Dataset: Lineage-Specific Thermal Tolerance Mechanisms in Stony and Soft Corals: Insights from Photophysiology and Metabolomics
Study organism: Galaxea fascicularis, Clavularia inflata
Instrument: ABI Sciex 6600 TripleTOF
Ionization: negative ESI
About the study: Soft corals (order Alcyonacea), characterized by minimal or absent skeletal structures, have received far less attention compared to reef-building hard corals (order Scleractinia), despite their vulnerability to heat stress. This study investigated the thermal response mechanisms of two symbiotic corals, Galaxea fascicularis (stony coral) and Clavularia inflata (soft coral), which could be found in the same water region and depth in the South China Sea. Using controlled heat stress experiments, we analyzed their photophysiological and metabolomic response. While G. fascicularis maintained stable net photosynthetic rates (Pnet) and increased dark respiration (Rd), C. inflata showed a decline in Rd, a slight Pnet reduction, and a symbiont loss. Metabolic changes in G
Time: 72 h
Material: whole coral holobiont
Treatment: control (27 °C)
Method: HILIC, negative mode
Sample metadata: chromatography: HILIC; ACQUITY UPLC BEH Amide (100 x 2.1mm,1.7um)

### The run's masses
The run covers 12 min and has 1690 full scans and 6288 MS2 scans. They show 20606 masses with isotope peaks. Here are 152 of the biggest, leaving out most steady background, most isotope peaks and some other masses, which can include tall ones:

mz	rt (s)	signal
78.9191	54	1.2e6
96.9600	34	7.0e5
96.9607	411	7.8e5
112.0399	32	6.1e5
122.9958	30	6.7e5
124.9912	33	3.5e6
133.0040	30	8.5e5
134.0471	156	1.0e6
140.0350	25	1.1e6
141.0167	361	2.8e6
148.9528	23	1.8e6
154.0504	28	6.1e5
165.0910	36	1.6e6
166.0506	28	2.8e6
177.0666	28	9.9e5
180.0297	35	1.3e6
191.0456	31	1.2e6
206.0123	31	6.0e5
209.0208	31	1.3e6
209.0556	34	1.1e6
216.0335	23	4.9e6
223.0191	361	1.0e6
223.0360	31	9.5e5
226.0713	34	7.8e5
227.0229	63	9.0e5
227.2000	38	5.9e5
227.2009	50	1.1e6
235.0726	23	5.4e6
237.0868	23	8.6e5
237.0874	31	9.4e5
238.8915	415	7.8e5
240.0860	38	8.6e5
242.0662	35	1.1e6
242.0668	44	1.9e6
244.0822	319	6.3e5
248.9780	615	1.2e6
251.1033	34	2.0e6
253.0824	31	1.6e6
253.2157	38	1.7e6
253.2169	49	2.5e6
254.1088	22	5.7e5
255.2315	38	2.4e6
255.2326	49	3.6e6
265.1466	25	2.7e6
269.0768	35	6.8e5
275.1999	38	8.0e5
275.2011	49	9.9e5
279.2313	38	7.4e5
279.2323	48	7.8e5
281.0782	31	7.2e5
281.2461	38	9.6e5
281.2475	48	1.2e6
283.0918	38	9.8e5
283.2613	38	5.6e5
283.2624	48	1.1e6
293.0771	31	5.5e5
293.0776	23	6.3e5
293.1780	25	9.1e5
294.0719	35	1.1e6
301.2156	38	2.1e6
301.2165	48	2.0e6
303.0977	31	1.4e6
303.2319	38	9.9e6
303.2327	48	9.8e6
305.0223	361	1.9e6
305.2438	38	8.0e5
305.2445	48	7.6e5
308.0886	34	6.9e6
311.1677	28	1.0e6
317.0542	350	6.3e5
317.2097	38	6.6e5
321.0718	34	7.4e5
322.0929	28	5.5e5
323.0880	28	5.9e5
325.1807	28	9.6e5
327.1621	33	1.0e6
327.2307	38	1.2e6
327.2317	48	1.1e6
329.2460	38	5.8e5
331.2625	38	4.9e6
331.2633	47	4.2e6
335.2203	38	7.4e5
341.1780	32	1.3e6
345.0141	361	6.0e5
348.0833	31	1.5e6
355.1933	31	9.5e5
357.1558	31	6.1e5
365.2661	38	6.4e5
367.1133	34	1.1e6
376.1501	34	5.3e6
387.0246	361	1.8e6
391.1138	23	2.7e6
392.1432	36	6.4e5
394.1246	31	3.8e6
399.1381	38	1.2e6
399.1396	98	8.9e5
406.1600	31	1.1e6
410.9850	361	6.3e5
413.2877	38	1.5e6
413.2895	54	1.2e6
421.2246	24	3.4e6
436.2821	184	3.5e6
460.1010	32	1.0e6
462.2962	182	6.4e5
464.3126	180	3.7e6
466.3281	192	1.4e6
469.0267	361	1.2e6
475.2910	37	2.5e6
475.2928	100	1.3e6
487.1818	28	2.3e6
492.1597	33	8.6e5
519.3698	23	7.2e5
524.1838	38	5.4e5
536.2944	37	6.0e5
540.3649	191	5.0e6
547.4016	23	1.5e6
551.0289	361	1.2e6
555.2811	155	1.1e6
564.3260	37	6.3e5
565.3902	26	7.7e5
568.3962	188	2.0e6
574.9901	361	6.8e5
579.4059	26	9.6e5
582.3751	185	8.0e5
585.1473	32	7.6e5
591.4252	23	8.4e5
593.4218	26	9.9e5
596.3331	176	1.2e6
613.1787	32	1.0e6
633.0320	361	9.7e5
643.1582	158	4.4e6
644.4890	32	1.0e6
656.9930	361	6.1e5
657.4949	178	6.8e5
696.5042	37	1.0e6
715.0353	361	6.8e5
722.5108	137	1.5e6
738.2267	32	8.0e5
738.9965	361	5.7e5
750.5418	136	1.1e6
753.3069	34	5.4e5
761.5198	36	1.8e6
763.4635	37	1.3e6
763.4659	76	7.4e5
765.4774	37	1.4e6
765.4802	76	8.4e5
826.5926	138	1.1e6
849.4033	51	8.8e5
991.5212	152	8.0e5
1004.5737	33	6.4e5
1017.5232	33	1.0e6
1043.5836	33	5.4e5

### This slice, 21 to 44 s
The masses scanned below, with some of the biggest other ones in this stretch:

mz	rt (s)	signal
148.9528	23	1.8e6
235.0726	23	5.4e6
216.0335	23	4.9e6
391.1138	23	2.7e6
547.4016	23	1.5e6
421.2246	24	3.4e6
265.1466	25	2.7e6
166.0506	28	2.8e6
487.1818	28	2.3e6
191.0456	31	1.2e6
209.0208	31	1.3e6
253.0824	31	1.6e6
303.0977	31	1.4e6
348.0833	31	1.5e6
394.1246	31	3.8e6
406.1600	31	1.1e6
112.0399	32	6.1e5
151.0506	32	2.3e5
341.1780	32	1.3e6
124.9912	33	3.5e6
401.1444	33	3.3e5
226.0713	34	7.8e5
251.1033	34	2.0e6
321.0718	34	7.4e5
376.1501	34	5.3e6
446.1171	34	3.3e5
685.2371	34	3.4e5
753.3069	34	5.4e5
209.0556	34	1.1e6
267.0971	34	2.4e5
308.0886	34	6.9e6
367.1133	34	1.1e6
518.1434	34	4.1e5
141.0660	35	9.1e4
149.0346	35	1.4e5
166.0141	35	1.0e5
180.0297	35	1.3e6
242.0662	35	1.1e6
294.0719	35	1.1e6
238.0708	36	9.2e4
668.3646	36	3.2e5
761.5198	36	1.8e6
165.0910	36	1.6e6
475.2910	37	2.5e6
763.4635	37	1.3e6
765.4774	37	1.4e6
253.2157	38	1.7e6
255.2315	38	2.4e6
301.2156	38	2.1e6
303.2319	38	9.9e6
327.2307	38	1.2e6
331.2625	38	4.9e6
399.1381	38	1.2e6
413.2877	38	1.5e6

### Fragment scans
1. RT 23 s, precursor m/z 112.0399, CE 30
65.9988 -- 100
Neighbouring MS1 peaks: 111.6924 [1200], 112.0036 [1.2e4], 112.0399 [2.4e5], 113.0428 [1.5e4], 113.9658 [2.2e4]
Likely Ethyl cyanoacetate, CCOC(=O)CC#N (C5H7NO2, [M-H]-). (p = 0.80). Likely class: Carboxylic acids and derivatives.
Structure candidates for C5H7NO2 [M-H]-, most likely first: Ethyl cyanoacetate, CCOC(=O)CC#N: 0.80 | other: 0.20
Peak assignments: 65.9988 C3NO- loss of C2H6O

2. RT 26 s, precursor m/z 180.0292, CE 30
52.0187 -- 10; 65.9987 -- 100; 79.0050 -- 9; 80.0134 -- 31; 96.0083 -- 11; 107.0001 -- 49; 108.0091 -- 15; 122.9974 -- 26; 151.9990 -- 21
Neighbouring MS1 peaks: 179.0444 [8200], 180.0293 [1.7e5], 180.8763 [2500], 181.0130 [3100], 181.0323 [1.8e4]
Ion C8H6NO4-, likely [M-H]- of C8H7NO4; structure open. (p = 0.98).
Peak assignments: 96.0083 C4H2NO2- loss of C4H4O2 | 80.0134 C4H2NO- | 65.9987 C3NO- | 52.0187 C3H2N-

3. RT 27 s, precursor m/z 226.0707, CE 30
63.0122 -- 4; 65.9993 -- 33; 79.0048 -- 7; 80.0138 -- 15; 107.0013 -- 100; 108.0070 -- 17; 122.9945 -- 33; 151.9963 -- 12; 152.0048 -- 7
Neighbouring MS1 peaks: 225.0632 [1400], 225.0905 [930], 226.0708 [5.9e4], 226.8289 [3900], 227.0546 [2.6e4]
Ion formula C10H12NO5-; adduct and structure open. (p = 0.99). Likely class: Pyrroles.
Peak assignments: 80.0138 C4H2NO- | 65.9993 C3NO-

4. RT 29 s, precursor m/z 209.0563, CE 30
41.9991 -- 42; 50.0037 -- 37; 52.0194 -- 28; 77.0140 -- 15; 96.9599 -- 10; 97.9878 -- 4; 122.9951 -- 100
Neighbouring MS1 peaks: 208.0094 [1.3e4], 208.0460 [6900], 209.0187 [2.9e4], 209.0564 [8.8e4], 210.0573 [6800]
Ion formula C9H9N2O4-; adduct and structure open. Another ion of the same compound would help confirm this. (p = 0.92).
Peak assignments: 97.9878 C3NO3- | 77.0140 C4HN2- | 52.0194 C3H2N- | 50.0037 C3N- | 41.9991 CNO-

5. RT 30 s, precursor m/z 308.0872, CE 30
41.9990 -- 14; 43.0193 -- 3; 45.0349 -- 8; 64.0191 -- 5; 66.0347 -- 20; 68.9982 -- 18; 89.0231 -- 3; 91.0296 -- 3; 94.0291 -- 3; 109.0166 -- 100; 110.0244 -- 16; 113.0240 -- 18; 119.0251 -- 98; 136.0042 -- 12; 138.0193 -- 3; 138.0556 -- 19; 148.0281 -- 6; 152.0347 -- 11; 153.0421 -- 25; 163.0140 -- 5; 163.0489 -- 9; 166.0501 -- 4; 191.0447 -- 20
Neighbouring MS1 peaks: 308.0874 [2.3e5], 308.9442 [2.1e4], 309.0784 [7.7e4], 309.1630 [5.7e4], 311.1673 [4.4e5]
Ion C13H14N3O6-, likely [M-H]- of C13H15N3O6; structure open. (p = 0.91).
Peak assignments: 191.0447 C9H7N2O3- | 166.0501 C8H8NO3- | 152.0347 C7H6NO3- | 138.0556 C7H8NO2- | 113.0240 C5H5O3- | 110.0244 C5H4NO2- | 68.9982 C3HO2- | 66.0347 C4H4N- | 64.0191 C4H2N- | 45.0349 C2H5O- | 41.9990 CNO-

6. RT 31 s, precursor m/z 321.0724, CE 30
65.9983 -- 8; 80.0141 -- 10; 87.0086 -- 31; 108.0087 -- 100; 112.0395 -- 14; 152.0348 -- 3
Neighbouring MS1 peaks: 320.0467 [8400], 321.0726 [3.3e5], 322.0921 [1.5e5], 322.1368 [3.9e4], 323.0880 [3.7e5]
Low-mass fragments fit 87.0086 C3H3O3-. Formula candidates: C14H13N2O7-, score 0.42.

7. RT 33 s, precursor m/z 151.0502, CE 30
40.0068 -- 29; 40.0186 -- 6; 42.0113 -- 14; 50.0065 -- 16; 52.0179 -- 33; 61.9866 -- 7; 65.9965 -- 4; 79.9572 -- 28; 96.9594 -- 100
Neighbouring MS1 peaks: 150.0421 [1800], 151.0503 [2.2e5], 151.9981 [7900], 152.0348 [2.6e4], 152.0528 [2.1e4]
Low-mass fragments fit 52.0179 C3H2N-, 40.0186 C2H2N-.

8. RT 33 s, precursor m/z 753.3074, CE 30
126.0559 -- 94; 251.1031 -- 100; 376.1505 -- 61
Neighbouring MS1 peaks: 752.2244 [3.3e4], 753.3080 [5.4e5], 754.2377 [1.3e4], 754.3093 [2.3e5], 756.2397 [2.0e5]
Possibly a dimer of the ion at 376.1505. Formula candidates: C35H49N2O16-, score 0.09.

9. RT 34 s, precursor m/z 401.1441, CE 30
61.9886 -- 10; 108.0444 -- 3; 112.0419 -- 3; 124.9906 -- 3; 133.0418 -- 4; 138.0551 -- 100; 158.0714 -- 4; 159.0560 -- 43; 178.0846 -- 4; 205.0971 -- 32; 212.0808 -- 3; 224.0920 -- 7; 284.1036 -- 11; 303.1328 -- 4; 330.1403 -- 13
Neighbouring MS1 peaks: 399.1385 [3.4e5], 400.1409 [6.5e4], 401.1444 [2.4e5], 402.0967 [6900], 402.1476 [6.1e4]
Unassigned.

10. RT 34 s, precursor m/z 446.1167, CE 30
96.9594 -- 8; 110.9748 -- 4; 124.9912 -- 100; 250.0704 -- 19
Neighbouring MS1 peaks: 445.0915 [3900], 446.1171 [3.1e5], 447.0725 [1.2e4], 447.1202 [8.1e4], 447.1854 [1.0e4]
Formula candidates: C15H28NO10S2-, score 0.20; C24H20N3O4S-, score 0.11.

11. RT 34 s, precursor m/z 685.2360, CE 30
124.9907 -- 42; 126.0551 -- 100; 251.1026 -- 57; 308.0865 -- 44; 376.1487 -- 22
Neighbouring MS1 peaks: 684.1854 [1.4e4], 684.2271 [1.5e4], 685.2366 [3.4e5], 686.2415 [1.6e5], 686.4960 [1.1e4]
Formula candidates: C23H45N2O19S-, score 0.09.

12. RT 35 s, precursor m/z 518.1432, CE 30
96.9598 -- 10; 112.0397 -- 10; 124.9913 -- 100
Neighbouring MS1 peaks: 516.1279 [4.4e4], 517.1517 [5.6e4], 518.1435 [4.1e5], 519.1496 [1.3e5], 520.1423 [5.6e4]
Formula candidates: C32H24NO4S-, score 0.15.

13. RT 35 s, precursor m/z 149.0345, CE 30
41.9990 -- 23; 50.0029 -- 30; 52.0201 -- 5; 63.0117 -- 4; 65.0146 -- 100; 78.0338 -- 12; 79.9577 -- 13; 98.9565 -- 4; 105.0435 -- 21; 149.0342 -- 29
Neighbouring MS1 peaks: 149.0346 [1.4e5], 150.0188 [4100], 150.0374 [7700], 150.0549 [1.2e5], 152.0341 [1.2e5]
Ion formula probably C7H5N2O2-. Another ion of the same compound would help confirm this. (p = 0.67).
Peak assignments: 149.0342 C7H5N2O2- (precursor) | 78.0338 C5H4N- loss of C2HNO2 | 65.0146 C3HN2- loss of C4H4O2 | 52.0201 C3H2N- loss of C4H3NO2 | 50.0029 C3N- loss of C4H5NO2 | 41.9990 CNO-

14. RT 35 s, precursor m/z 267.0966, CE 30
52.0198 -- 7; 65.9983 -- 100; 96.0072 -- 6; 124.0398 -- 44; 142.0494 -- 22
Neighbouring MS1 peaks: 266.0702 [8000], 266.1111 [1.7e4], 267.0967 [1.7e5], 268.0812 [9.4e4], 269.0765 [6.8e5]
Formula candidates: C12H15N2O5-, score 0.58. Top candidate: [M-H]- of C12H16N2O5. If C12H15N2O5-: peaks explained: 142.0494 C6H8NO3-, 124.0398 C6H6NO2-, 96.0072 C4H2NO2-, 65.9983 C3NO-, 52.0198 C3H2N-.

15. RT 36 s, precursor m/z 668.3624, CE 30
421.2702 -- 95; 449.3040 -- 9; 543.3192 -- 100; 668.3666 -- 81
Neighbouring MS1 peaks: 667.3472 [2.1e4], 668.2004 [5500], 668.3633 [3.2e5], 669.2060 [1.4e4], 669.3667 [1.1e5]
Formula candidates: C34H55NO10P-, score 0.14.

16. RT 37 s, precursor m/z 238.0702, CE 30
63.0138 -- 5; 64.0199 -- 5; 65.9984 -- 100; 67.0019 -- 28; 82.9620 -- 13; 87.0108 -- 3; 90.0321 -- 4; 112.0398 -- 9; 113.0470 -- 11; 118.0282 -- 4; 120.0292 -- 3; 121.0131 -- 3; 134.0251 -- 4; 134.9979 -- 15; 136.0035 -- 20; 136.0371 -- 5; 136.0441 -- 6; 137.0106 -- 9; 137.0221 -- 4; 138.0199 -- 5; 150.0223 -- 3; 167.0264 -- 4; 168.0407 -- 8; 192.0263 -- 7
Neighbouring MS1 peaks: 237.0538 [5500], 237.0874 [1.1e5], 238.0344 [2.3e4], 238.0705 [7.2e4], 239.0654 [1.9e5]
Ion formula probably C11H12NO5-. Another ion of the same compound would help confirm this. (p = 0.61).
Peak assignments: 138.0199 C6H4NO3- | 134.0251 C7H4NO2- | 112.0398 C5H6NO2- | 65.9984 C3NO- | 64.0199 C4H2N-

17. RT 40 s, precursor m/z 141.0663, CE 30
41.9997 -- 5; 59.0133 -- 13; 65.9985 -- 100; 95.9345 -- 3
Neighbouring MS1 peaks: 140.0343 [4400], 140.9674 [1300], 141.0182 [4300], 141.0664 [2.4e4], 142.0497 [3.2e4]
Ion C6H9N2O2-, likely [M-H]- of C6H10N2O2; structure open. (p = 0.77).
Peak assignments: 65.9985 C3NO- loss of C3H9NO | 59.0133 C2H3O2- loss of C4H6N2 | 41.9997 CNO- loss of C5H9NO

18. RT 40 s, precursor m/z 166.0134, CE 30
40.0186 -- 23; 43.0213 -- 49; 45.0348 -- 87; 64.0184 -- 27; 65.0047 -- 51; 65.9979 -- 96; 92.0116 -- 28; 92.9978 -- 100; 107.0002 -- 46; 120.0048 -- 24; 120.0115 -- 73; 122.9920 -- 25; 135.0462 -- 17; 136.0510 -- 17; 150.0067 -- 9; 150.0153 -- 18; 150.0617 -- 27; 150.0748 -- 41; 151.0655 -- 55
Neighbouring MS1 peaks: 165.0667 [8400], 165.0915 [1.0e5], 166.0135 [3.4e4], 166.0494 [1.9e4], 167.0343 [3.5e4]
Ion formula probably C7H4NO4-.

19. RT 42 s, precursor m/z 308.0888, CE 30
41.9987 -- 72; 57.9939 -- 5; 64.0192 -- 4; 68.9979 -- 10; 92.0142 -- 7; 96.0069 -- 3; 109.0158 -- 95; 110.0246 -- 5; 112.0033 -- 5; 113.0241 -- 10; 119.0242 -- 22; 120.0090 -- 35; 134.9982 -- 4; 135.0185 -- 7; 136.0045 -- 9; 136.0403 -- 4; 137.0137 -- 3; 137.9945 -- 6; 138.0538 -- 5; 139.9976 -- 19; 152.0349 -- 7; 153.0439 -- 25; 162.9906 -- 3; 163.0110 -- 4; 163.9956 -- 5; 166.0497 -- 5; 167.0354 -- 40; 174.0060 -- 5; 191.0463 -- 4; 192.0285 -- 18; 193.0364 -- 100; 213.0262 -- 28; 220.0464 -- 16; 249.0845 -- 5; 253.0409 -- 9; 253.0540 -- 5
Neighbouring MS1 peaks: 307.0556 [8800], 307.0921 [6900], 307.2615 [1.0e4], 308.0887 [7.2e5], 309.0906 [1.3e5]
Ion C13H14N3O6-, likely [M-H]- of C13H15N3O6; structure open. A better scan would help confirm this. (p = 0.83).
Peak assignments: 192.0285 C9H6NO4- | 174.0060 C5H4NO6- | 167.0354 C8H7O4- | 166.0497 C8H8NO3- | 152.0349 C7H6NO3- | 137.9945 C4N3O3- | 136.0403 C7H6NO2- | 113.0241 C5H5O3- | 112.0033 C4H2NO3- | 110.0246 C5H4NO2- | 109.0158 C2H5O5- | 68.9979 C3HO2- | 64.0192 C4H2N- | 57.9939 CNO2- | 41.9987 CNO-

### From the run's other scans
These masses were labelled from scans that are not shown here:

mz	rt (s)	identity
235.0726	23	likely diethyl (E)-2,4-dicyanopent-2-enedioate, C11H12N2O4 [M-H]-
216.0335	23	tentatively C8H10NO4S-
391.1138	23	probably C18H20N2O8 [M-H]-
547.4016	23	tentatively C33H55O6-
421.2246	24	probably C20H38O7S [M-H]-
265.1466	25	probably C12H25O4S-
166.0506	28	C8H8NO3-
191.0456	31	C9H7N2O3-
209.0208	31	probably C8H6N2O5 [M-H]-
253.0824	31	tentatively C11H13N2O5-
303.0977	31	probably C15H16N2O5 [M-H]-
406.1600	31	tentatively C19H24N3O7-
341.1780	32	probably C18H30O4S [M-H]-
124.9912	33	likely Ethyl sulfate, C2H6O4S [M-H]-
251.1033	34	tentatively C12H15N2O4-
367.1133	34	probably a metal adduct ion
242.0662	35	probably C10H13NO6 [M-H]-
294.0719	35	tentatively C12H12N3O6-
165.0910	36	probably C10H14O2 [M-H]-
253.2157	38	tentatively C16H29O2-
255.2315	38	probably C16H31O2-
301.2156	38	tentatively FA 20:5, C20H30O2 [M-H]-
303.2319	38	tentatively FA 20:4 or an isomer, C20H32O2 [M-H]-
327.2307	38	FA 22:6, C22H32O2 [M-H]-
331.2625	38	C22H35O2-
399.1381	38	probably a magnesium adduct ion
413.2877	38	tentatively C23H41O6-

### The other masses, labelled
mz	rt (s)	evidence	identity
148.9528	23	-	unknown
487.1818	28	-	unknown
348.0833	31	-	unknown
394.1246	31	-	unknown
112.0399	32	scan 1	likely Ethyl cyanoacetate, C5H7NO2 [M-H]-
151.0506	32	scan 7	unknown
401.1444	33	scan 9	unknown
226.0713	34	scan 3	C10H12NO5-
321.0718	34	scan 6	unknown
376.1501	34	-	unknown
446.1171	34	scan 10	unknown
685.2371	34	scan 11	unknown
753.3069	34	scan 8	unknown
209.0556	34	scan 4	probably C9H9N2O4-
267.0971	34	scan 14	unknown
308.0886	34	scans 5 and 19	probably C13H15N3O6 [M-H]-
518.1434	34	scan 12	unknown
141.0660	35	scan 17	probably C6H10N2O2 [M-H]-
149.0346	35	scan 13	tentatively C7H5N2O2-
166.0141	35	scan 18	tentatively C7H4NO4-
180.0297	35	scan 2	probably C8H7NO4 [M-H]-
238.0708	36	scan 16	tentatively C11H12NO5-
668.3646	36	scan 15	unknown
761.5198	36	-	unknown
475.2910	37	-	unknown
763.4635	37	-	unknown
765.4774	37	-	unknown